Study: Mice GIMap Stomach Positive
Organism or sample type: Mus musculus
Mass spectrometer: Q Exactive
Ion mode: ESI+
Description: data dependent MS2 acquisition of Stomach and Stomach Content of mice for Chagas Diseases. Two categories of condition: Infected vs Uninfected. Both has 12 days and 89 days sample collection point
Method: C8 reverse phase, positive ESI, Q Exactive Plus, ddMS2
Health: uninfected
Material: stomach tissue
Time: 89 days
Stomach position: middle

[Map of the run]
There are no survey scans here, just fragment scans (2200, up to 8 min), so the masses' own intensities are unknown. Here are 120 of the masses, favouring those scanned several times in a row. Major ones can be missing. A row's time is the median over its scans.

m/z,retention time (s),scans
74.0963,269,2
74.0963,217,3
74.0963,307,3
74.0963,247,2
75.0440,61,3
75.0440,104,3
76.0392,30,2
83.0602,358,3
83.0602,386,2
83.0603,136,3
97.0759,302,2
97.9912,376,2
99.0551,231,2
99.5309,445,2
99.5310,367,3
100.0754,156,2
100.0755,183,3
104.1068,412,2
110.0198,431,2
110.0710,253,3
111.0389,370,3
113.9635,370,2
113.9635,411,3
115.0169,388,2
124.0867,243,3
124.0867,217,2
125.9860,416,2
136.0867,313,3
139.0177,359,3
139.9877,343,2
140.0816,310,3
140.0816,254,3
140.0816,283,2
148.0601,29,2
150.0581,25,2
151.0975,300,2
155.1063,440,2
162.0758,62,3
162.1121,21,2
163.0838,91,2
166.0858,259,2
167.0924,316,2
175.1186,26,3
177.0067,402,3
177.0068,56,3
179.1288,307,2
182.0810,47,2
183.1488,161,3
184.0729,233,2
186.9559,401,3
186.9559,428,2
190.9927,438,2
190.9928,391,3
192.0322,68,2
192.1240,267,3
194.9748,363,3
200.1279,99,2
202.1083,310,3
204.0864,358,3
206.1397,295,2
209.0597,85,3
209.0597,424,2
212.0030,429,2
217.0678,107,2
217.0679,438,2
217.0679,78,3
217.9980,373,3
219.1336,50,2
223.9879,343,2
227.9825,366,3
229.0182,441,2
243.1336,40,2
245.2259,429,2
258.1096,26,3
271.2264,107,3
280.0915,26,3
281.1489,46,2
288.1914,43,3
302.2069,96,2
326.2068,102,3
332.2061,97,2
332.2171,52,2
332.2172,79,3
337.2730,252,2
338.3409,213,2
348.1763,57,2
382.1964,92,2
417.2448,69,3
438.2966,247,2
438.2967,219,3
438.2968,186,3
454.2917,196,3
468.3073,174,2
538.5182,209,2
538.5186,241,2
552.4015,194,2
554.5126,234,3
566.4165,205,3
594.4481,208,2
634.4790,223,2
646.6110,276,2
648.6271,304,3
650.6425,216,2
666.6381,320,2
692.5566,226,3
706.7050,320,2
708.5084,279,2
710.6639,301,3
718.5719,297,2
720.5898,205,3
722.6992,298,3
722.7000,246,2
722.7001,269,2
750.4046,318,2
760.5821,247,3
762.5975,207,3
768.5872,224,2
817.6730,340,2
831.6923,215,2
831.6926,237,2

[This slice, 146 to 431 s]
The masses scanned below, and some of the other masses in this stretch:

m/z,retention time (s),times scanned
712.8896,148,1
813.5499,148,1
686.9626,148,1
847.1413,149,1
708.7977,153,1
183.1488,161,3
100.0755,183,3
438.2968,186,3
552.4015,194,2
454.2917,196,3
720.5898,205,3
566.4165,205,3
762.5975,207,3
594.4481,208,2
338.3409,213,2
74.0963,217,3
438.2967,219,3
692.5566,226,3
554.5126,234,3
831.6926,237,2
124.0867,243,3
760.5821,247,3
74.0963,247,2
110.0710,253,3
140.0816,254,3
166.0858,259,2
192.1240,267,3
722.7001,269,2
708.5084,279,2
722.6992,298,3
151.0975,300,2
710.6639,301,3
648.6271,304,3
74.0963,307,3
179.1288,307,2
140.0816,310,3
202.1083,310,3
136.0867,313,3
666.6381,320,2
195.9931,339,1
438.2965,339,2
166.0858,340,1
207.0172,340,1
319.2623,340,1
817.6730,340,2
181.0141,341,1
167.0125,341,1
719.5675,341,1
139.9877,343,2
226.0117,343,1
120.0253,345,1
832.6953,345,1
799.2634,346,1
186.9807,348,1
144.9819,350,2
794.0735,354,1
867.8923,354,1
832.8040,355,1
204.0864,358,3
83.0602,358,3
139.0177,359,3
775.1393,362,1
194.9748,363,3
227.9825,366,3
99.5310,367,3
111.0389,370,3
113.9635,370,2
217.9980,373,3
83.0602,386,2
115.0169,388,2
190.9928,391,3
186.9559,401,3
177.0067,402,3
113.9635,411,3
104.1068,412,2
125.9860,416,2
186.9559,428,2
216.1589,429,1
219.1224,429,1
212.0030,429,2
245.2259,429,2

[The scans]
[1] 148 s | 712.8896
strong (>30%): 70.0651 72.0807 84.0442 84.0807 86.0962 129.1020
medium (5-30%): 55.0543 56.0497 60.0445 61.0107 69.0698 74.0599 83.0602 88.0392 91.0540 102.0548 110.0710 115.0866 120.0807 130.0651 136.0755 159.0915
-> Low-mass fragments fit 159.0915 C10H11N2+, 136.0755 C8H10NO+, 130.0651 C9H8N+, 129.1020 C6H13N2O+, 120.0807 C8H10N+, 115.0866 C5H11N2O+, 110.0710 C5H8N3+, 102.0548 C4H8NO2+, 91.0540 C7H7+, 88.0392 C3H6NO2+, 86.0962 C5H12N+, 84.0807 C5H10N+, 84.0442 C4H6NO+, 83.0602 C4H7N2+, 74.0599 C3H8NO+, 72.0807 C4H10N+, 70.0651 C4H8N+, 69.0698 C5H9+, 60.0445 C2H6NO+, 56.0497 C3H6N+, 55.0543 C4H7+. Possible markers: 136.0755 (tyrosine immonium), 120.0807 (phenylalanine immonium), 110.0710 (histidine immonium).

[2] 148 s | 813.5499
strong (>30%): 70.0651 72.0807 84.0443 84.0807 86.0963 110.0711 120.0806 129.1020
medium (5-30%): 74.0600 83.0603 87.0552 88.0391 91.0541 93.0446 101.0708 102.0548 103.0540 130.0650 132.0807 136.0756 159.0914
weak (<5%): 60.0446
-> Low-mass fragments fit 159.0914 C10H11N2+, 136.0756 C8H10NO+, 132.0807 C9H10N+, 130.0650 C9H8N+, 129.1020 C6H13N2O+, 120.0806 C8H10N+, 110.0711 C5H8N3+, 103.0540 C8H7+, 102.0548 C4H8NO2+, 101.0708 C4H9N2O+, 93.0446 C5H5N2+, 91.0541 C7H7+, 88.0391 C3H6NO2+, 87.0552 C3H7N2O+, 86.0963 C5H12N+, 84.0807 C5H10N+, 84.0443 C4H6NO+, 83.0603 C4H7N2+, 74.0600 C3H8NO+, 72.0807 C4H10N+, 70.0651 C4H8N+. Possible markers: 136.0756 (tyrosine immonium), 120.0806 (phenylalanine immonium), 110.0711 (histidine immonium).

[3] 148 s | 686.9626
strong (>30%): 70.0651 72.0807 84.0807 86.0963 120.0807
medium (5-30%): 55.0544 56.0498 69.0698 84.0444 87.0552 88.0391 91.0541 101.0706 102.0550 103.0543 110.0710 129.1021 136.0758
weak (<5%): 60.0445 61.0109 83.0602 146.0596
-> Low-mass fragments fit 136.0758 C8H10NO+, 129.1021 C6H13N2O+, 120.0807 C8H10N+, 110.0710 C5H8N3+, 103.0543 C8H7+, 102.0550 C4H8NO2+, 101.0706 C4H9N2O+, 91.0541 C7H7+, 88.0391 C3H6NO2+, 87.0552 C3H7N2O+, 86.0963 C5H12N+, 84.0807 C5H10N+, 84.0444 C4H6NO+, 72.0807 C4H10N+, 70.0651 C4H8N+, 69.0698 C5H9+, 56.0498 C3H6N+, 55.0544 C4H7+. Possible markers: 120.0807 (phenylalanine immonium), 110.0710 (histidine immonium), 86.0963 (leucine or isoleucine immonium).

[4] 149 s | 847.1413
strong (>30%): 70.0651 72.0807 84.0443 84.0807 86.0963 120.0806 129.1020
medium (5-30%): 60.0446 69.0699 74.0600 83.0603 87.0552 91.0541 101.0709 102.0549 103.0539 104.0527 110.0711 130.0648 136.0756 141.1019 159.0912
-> Low-mass fragments fit 159.0912 C10H11N2+, 141.1019 C7H13N2O+, 136.0756 C8H10NO+, 130.0648 C9H8N+, 129.1020 C6H13N2O+, 120.0806 C8H10N+, 110.0711 C5H8N3+, 103.0539 C8H7+, 102.0549 C4H8NO2+, 101.0709 C4H9N2O+, 91.0541 C7H7+, 87.0552 C3H7N2O+, 86.0963 C5H12N+, 84.0807 C5H10N+, 84.0443 C4H6NO+, 83.0603 C4H7N2+, 74.0600 C3H8NO+, 72.0807 C4H10N+, 70.0651 C4H8N+, 69.0699 C5H9+, 60.0446 C2H6NO+. Possible markers: 136.0756 (tyrosine immonium), 120.0806 (phenylalanine immonium), 110.0711 (histidine immonium).

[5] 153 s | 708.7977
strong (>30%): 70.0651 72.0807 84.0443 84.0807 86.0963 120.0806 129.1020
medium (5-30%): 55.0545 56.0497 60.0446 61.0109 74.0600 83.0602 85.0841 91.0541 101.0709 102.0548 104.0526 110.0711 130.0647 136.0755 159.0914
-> Low-mass fragments fit 159.0914 C10H11N2+, 136.0755 C8H10NO+, 130.0647 C9H8N+, 129.1020 C6H13N2O+, 120.0806 C8H10N+, 110.0711 C5H8N3+, 102.0548 C4H8NO2+, 101.0709 C4H9N2O+, 91.0541 C7H7+, 86.0963 C5H12N+, 84.0807 C5H10N+, 84.0443 C4H6NO+, 83.0602 C4H7N2+, 74.0600 C3H8NO+, 72.0807 C4H10N+, 70.0651 C4H8N+, 60.0446 C2H6NO+, 56.0497 C3H6N+, 55.0545 C4H7+. Possible markers: 136.0755 (tyrosine immonium), 120.0806 (phenylalanine immonium), 110.0711 (histidine immonium).

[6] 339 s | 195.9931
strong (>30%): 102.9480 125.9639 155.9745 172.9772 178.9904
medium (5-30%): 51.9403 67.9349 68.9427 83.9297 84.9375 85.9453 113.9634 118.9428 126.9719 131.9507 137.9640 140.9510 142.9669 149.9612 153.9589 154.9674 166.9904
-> Reads as inorganic or metal-containing ion. (p = 0.80)

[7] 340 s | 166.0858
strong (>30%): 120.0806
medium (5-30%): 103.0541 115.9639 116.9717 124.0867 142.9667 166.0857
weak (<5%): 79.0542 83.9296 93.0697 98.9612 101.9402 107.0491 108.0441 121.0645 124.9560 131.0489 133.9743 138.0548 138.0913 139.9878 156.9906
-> [M+H]+ of C9H11NO2, probably Phenylalanine, NC(Cc1ccccc1)C(=O)O. (p = 0.88). Class: Carboxylic acids and derivatives.
Candidates for C9H11NO2 [M+H]+, with the chance of each:
88% Phenylalanine, NC(Cc1ccccc1)C(=O)O
12% other
Peaks:
166.0857 = precursor
120.0806 = C8H10N+ phenylalanine immonium
103.0541 = C8H7+ (CH5NO2 lost)

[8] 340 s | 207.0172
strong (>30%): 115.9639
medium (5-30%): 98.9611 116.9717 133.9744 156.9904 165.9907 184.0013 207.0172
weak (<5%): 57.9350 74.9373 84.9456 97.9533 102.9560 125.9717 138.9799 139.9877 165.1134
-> Reads as inorganic or metal-containing ion. (p = 0.80)

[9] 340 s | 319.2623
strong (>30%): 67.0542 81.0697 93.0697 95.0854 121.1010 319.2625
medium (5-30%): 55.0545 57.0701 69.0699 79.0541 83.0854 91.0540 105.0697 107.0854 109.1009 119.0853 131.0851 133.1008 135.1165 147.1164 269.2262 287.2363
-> A weak lead: FA 20:3;O methyl ester, C21H36O3, [M+H-H2O]+. (p = 0.74).
Peaks:
319.2625 = precursor
287.2363 = C20H31O+ (CH4O lost)
269.2262 = C20H29+
147.1164 = C11H15+
135.1165 = C10H15+
133.1008 = C10H13+
131.0851 = C10H11+
121.1010 = C9H13+
119.0853 = C9H11+
109.1009 = C8H13+
107.0854 = C8H11+
105.0697 = C8H9+
95.0854 = C7H11+
93.0697 = C7H9+
91.0540 = C7H7+
83.0854 = C6H11+
81.0697 = C6H9+
79.0541 = C6H7+
69.0699 = C5H9+
67.0542 = C5H7+
57.0701 = C4H9+
55.0545 = C4H7+

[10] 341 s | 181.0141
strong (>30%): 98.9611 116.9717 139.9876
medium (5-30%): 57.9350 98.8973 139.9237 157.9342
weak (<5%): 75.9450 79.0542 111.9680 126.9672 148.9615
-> Reads as inorganic or metal-containing ion. (p = 0.80)

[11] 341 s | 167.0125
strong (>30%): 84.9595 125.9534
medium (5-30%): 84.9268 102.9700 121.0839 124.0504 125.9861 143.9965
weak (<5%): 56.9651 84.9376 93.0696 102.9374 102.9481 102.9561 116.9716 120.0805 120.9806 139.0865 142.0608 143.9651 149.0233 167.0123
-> Reads as inorganic or metal-containing ion. (p = 0.80)

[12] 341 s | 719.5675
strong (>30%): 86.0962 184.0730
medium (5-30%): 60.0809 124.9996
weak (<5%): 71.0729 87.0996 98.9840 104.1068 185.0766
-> Ion C39H80N2O7P+, likely [M+H]+ of C39H79N2O7P; structure open. (p = 0.87).
Peaks:
184.0730 = C5H15NO4P+
124.9996 = C2H6O4P+
86.0962 = C5H12N+
60.0809 = C3H10N+

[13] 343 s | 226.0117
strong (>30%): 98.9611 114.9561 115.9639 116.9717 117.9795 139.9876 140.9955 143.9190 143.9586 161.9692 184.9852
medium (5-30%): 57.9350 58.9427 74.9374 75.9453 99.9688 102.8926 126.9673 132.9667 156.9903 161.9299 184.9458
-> Reads as inorganic or metal-containing ion. (p = 0.80)

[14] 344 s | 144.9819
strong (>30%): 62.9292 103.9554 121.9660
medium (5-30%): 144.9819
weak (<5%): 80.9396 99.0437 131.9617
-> Reads as inorganic or metal-containing ion. (p = 0.80)

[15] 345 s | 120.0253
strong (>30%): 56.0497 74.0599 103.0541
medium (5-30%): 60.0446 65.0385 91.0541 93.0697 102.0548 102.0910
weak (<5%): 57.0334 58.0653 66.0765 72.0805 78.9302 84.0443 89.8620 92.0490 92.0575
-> Unknown.

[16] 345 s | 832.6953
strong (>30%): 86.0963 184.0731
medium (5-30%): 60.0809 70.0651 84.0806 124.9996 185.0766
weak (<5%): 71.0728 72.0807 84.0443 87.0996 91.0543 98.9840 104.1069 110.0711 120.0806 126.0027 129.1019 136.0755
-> Low-mass fragments fit 86.0963 C5H12N+, 84.0806 C5H10N+, 70.0651 C4H8N+, 60.0809 C3H10N+.

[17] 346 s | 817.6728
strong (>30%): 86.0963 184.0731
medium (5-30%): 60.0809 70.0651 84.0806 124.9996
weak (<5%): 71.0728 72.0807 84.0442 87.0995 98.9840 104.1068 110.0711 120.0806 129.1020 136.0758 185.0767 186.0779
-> Low-mass fragments fit 86.0963 C5H12N+, 84.0806 C5H10N+, 70.0651 C4H8N+, 60.0809 C3H10N+.

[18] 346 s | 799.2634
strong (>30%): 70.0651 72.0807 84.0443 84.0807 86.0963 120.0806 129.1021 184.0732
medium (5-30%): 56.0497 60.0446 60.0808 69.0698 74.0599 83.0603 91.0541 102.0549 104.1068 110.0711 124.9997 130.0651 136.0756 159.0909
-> Low-mass fragments fit 159.0909 C10H11N2+, 136.0756 C8H10NO+, 130.0651 C9H8N+, 129.1021 C6H13N2O+, 120.0806 C8H10N+, 110.0711 C5H8N3+, 104.1068 C5H14NO+, 102.0549 C4H8NO2+, 91.0541 C7H7+, 86.0963 C5H12N+, 84.0807 C5H10N+, 84.0443 C4H6NO+, 83.0603 C4H7N2+, 74.0599 C3H8NO+, 72.0807 C4H10N+, 70.0651 C4H8N+, 69.0698 C5H9+, 60.0808 C3H10N+, 60.0446 C2H6NO+, 56.0497 C3H6N+. Possible markers: 136.0756 (tyrosine immonium), 120.0806 (phenylalanine immonium), 110.0711 (histidine immonium).

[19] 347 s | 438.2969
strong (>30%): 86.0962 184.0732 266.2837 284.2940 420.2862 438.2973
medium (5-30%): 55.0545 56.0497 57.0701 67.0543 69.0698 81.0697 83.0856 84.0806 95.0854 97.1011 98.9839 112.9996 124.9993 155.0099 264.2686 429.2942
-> Probably LPE O-16:1, C21H44NO6P, as [M+H]+. (p = 0.82).
Peaks:
438.2973 = precursor
420.2862 = C21H43NO5P+ (H2O lost)
284.2940 = C18H38NO+
266.2837 = C18H36N+
264.2686 = C18H34N+
184.0732 = C5H15NO4P+
155.0099 = C3H8O5P+
124.9993 = C2H6O4P+
112.9996 = CH6O4P+
98.9839 = H4O4P+
97.1011 = C7H13+
95.0854 = C7H11+
86.0962 = C5H12N+
84.0806 = C5H10N+
83.0856 = C6H11+
81.0697 = C6H9+
69.0698 = C5H9+
67.0543 = C5H7+
57.0701 = C4H9+
56.0497 = C3H6N+
55.0545 = C4H7+

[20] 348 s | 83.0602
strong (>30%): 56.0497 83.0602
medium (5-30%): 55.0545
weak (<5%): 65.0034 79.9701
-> Ion C4H7N2+, likely [M+H]+ of C4H6N2; structure open. A better scan would help confirm this. (p = 0.91).
Candidates for C4H6N2 [M+H]+, with the chance of each:
28% Fomepizole, Cc1cn[nH]c1
6% 4-methylimidazole, Cc1cnc[nH]1
6% 2-Methylimidazole, Cc1ncc[nH]1
60% other
Peaks:
83.0602 = precursor
56.0497 = C3H6N+ (HCN lost)

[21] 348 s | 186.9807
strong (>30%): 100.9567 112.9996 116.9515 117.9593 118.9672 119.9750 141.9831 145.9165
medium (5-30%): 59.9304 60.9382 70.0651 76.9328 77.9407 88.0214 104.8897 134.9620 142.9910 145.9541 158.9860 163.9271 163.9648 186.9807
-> Reads as inorganic or metal-containing ion. (p = 0.80)

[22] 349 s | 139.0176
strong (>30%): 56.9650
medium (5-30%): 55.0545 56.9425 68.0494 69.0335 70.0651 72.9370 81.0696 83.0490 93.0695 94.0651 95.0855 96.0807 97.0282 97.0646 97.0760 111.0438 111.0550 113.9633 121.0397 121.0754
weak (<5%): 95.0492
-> Likely calcium adduct ion: CaC4H7N2O+. A better scan would help confirm this. (p = 0.90)

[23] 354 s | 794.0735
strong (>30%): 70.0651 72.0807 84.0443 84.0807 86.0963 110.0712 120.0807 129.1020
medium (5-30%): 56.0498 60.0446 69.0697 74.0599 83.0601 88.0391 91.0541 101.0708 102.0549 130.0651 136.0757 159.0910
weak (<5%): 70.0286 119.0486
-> Low-mass fragments fit 159.0910 C10H11N2+, 136.0757 C8H10NO+, 130.0651 C9H8N+, 129.1020 C6H13N2O+, 120.0807 C8H10N+, 110.0712 C5H8N3+, 102.0549 C4H8NO2+, 101.0708 C4H9N2O+, 91.0541 C7H7+, 88.0391 C3H6NO2+, 86.0963 C5H12N+, 84.0807 C5H10N+, 84.0443 C4H6NO+, 83.0601 C4H7N2+, 74.0599 C3H8NO+, 72.0807 C4H10N+, 70.0651 C4H8N+, 69.0697 C5H9+, 60.0446 C2H6NO+, 56.0498 C3H6N+. Possible markers: 136.0757 (tyrosine immonium), 120.0807 (phenylalanine immonium), 110.0712 (histidine immonium).

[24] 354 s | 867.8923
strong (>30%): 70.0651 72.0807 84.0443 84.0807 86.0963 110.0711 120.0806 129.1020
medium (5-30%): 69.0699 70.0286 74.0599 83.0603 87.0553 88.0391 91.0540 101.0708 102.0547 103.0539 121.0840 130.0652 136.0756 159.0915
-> Low-mass fragments fit 159.0915 C10H11N2+, 136.0756 C8H10NO+, 130.0652 C9H8N+, 129.1020 C6H13N2O+, 120.0806 C8H10N+, 110.0711 C5H8N3+, 103.0539 C8H7+, 102.0547 C4H8NO2+, 101.0708 C4H9N2O+, 91.0540 C7H7+, 88.0391 C3H6NO2+, 87.0553 C3H7N2O+, 86.0963 C5H12N+, 84.0807 C5H10N+, 84.0443 C4H6NO+, 83.0603 C4H7N2+, 74.0599 C3H8NO+, 72.0807 C4H10N+, 70.0651 C4H8N+, 70.0286 C3H4NO+, 69.0699 C5H9+. Possible markers: 136.0756 (tyrosine immonium), 120.0806 (phenylalanine immonium), 110.0711 (histidine immonium).

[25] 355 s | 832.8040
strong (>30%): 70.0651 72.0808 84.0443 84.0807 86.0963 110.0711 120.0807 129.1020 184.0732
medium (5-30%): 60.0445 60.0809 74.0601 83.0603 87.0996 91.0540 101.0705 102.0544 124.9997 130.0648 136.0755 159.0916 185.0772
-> Low-mass fragments fit 159.0916 C10H11N2+, 136.0755 C8H10NO+, 130.0648 C9H8N+, 129.1020 C6H13N2O+, 120.0807 C8H10N+, 110.0711 C5H8N3+, 102.0544 C4H8NO2+, 101.0705 C4H9N2O+, 91.0540 C7H7+, 86.0963 C5H12N+, 84.0807 C5H10N+, 84.0443 C4H6NO+, 83.0603 C4H7N2+, 74.0601 C3H8NO+, 72.0808 C4H10N+, 70.0651 C4H8N+, 60.0809 C3H10N+, 60.0445 C2H6NO+. Possible markers: 136.0755 (tyrosine immonium), 120.0807 (phenylalanine immonium), 110.0711 (histidine immonium).

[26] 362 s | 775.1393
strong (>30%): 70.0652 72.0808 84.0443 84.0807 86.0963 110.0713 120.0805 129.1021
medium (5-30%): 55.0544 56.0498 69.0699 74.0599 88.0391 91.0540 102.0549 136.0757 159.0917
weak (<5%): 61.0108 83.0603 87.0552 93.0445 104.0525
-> Low-mass fragments fit 159.0917 C10H11N2+, 136.0757 C8H10NO+, 129.1021 C6H13N2O+, 120.0805 C8H10N+, 110.0713 C5H8N3+, 102.0549 C4H8NO2+, 91.0540 C7H7+, 88.0391 C3H6NO2+, 86.0963 C5H12N+, 84.0807 C5H10N+, 84.0443 C4H6NO+, 74.0599 C3H8NO+, 72.0808 C4H10N+, 70.0652 C4H8N+, 69.0699 C5H9+, 56.0498 C3H6N+, 55.0544 C4H7+. Possible markers: 136.0757 (tyrosine immonium), 120.0805 (phenylalanine immonium), 110.0713 (histidine immonium).

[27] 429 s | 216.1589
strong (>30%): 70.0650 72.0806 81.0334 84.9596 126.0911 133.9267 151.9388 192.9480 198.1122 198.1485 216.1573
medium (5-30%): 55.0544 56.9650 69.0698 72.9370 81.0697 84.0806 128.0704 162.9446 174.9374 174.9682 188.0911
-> Ion C11H22NO3+, likely [M+H]+ of C11H21NO3; structure open.

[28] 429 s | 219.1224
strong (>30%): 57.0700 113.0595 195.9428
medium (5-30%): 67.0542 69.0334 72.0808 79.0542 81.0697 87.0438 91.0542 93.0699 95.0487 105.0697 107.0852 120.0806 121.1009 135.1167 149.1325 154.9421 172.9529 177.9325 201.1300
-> Neutral losses: C6H10O5 to 57.0700. Low-mass fragments fit 149.1325 C11H17+, 120.0806 C8H10N+, 113.0595 C6H9O2+, 87.0438 C4H7O2+, 81.0697 C6H9+, 72.0808 C4H10N+, 69.0334 C4H5O+, 67.0542 C5H7+, 57.0700 C4H9+.

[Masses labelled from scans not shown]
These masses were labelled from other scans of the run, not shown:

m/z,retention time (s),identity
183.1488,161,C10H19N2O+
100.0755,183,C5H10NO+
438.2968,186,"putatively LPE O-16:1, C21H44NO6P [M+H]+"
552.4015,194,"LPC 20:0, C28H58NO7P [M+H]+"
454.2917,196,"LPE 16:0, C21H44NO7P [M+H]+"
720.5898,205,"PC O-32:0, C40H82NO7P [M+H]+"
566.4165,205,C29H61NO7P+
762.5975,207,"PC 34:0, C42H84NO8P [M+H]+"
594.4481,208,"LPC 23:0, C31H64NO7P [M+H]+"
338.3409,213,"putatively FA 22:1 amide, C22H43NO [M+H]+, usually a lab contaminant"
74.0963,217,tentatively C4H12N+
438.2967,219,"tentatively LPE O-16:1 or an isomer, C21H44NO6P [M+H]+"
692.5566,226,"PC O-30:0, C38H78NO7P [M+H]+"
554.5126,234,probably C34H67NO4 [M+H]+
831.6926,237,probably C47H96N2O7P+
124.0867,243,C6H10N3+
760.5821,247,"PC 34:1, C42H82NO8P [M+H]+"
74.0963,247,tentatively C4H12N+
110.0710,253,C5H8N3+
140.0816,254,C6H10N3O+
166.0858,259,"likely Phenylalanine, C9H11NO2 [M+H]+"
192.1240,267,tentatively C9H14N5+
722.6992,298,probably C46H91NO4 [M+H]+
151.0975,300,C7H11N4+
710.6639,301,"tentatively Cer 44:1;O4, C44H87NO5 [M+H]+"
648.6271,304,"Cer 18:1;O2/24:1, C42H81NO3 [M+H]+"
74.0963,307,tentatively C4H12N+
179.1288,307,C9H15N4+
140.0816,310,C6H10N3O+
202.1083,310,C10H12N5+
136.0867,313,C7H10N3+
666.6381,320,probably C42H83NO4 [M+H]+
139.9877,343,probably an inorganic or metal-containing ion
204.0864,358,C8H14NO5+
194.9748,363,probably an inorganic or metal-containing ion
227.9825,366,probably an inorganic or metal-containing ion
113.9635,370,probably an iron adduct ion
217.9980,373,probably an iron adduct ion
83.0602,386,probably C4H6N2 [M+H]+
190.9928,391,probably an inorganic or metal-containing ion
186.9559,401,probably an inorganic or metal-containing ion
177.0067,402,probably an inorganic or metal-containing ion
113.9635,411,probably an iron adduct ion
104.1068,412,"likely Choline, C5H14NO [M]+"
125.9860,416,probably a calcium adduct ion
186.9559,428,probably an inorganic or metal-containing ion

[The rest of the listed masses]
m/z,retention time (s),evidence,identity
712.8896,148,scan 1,unlabelled
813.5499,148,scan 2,unlabelled
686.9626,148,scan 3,unlabelled
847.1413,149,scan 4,unlabelled
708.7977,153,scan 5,unlabelled
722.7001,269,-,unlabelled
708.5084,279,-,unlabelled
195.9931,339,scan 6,probably an inorganic or metal-containing ion
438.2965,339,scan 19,"likely LPE O-16:1, C21H44NO6P [M+H]+"
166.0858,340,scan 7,"likely Phenylalanine, C9H11NO2 [M+H]+"
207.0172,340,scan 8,probably an inorganic or metal-containing ion
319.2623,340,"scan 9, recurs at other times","tentatively FA 20:3;O methyl ester, C21H36O3 [M+H-H2O]+ (perhaps background, or a peak's tail)"
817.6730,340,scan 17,unlabelled
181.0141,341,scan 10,probably an inorganic or metal-containing ion
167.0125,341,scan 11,probably an inorganic or metal-containing ion
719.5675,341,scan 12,probably C39H79N2O7P [M+H]+
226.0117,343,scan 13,probably an inorganic or metal-containing ion
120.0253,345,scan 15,unlabelled
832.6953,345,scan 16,unlabelled
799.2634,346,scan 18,unlabelled
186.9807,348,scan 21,probably an inorganic or metal-containing ion
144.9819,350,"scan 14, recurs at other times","probably an inorganic or metal-containing ion (perhaps background, or a peak's tail)"
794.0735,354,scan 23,unlabelled
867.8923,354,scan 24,unlabelled
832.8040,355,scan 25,unlabelled
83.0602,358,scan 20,probably C4H6N2 [M+H]+
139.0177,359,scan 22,probably a calcium adduct ion
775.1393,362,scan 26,unlabelled
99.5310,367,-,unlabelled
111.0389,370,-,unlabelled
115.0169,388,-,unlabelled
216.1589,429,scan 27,probably C11H21NO3 [M+H]+
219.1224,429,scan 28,unlabelled
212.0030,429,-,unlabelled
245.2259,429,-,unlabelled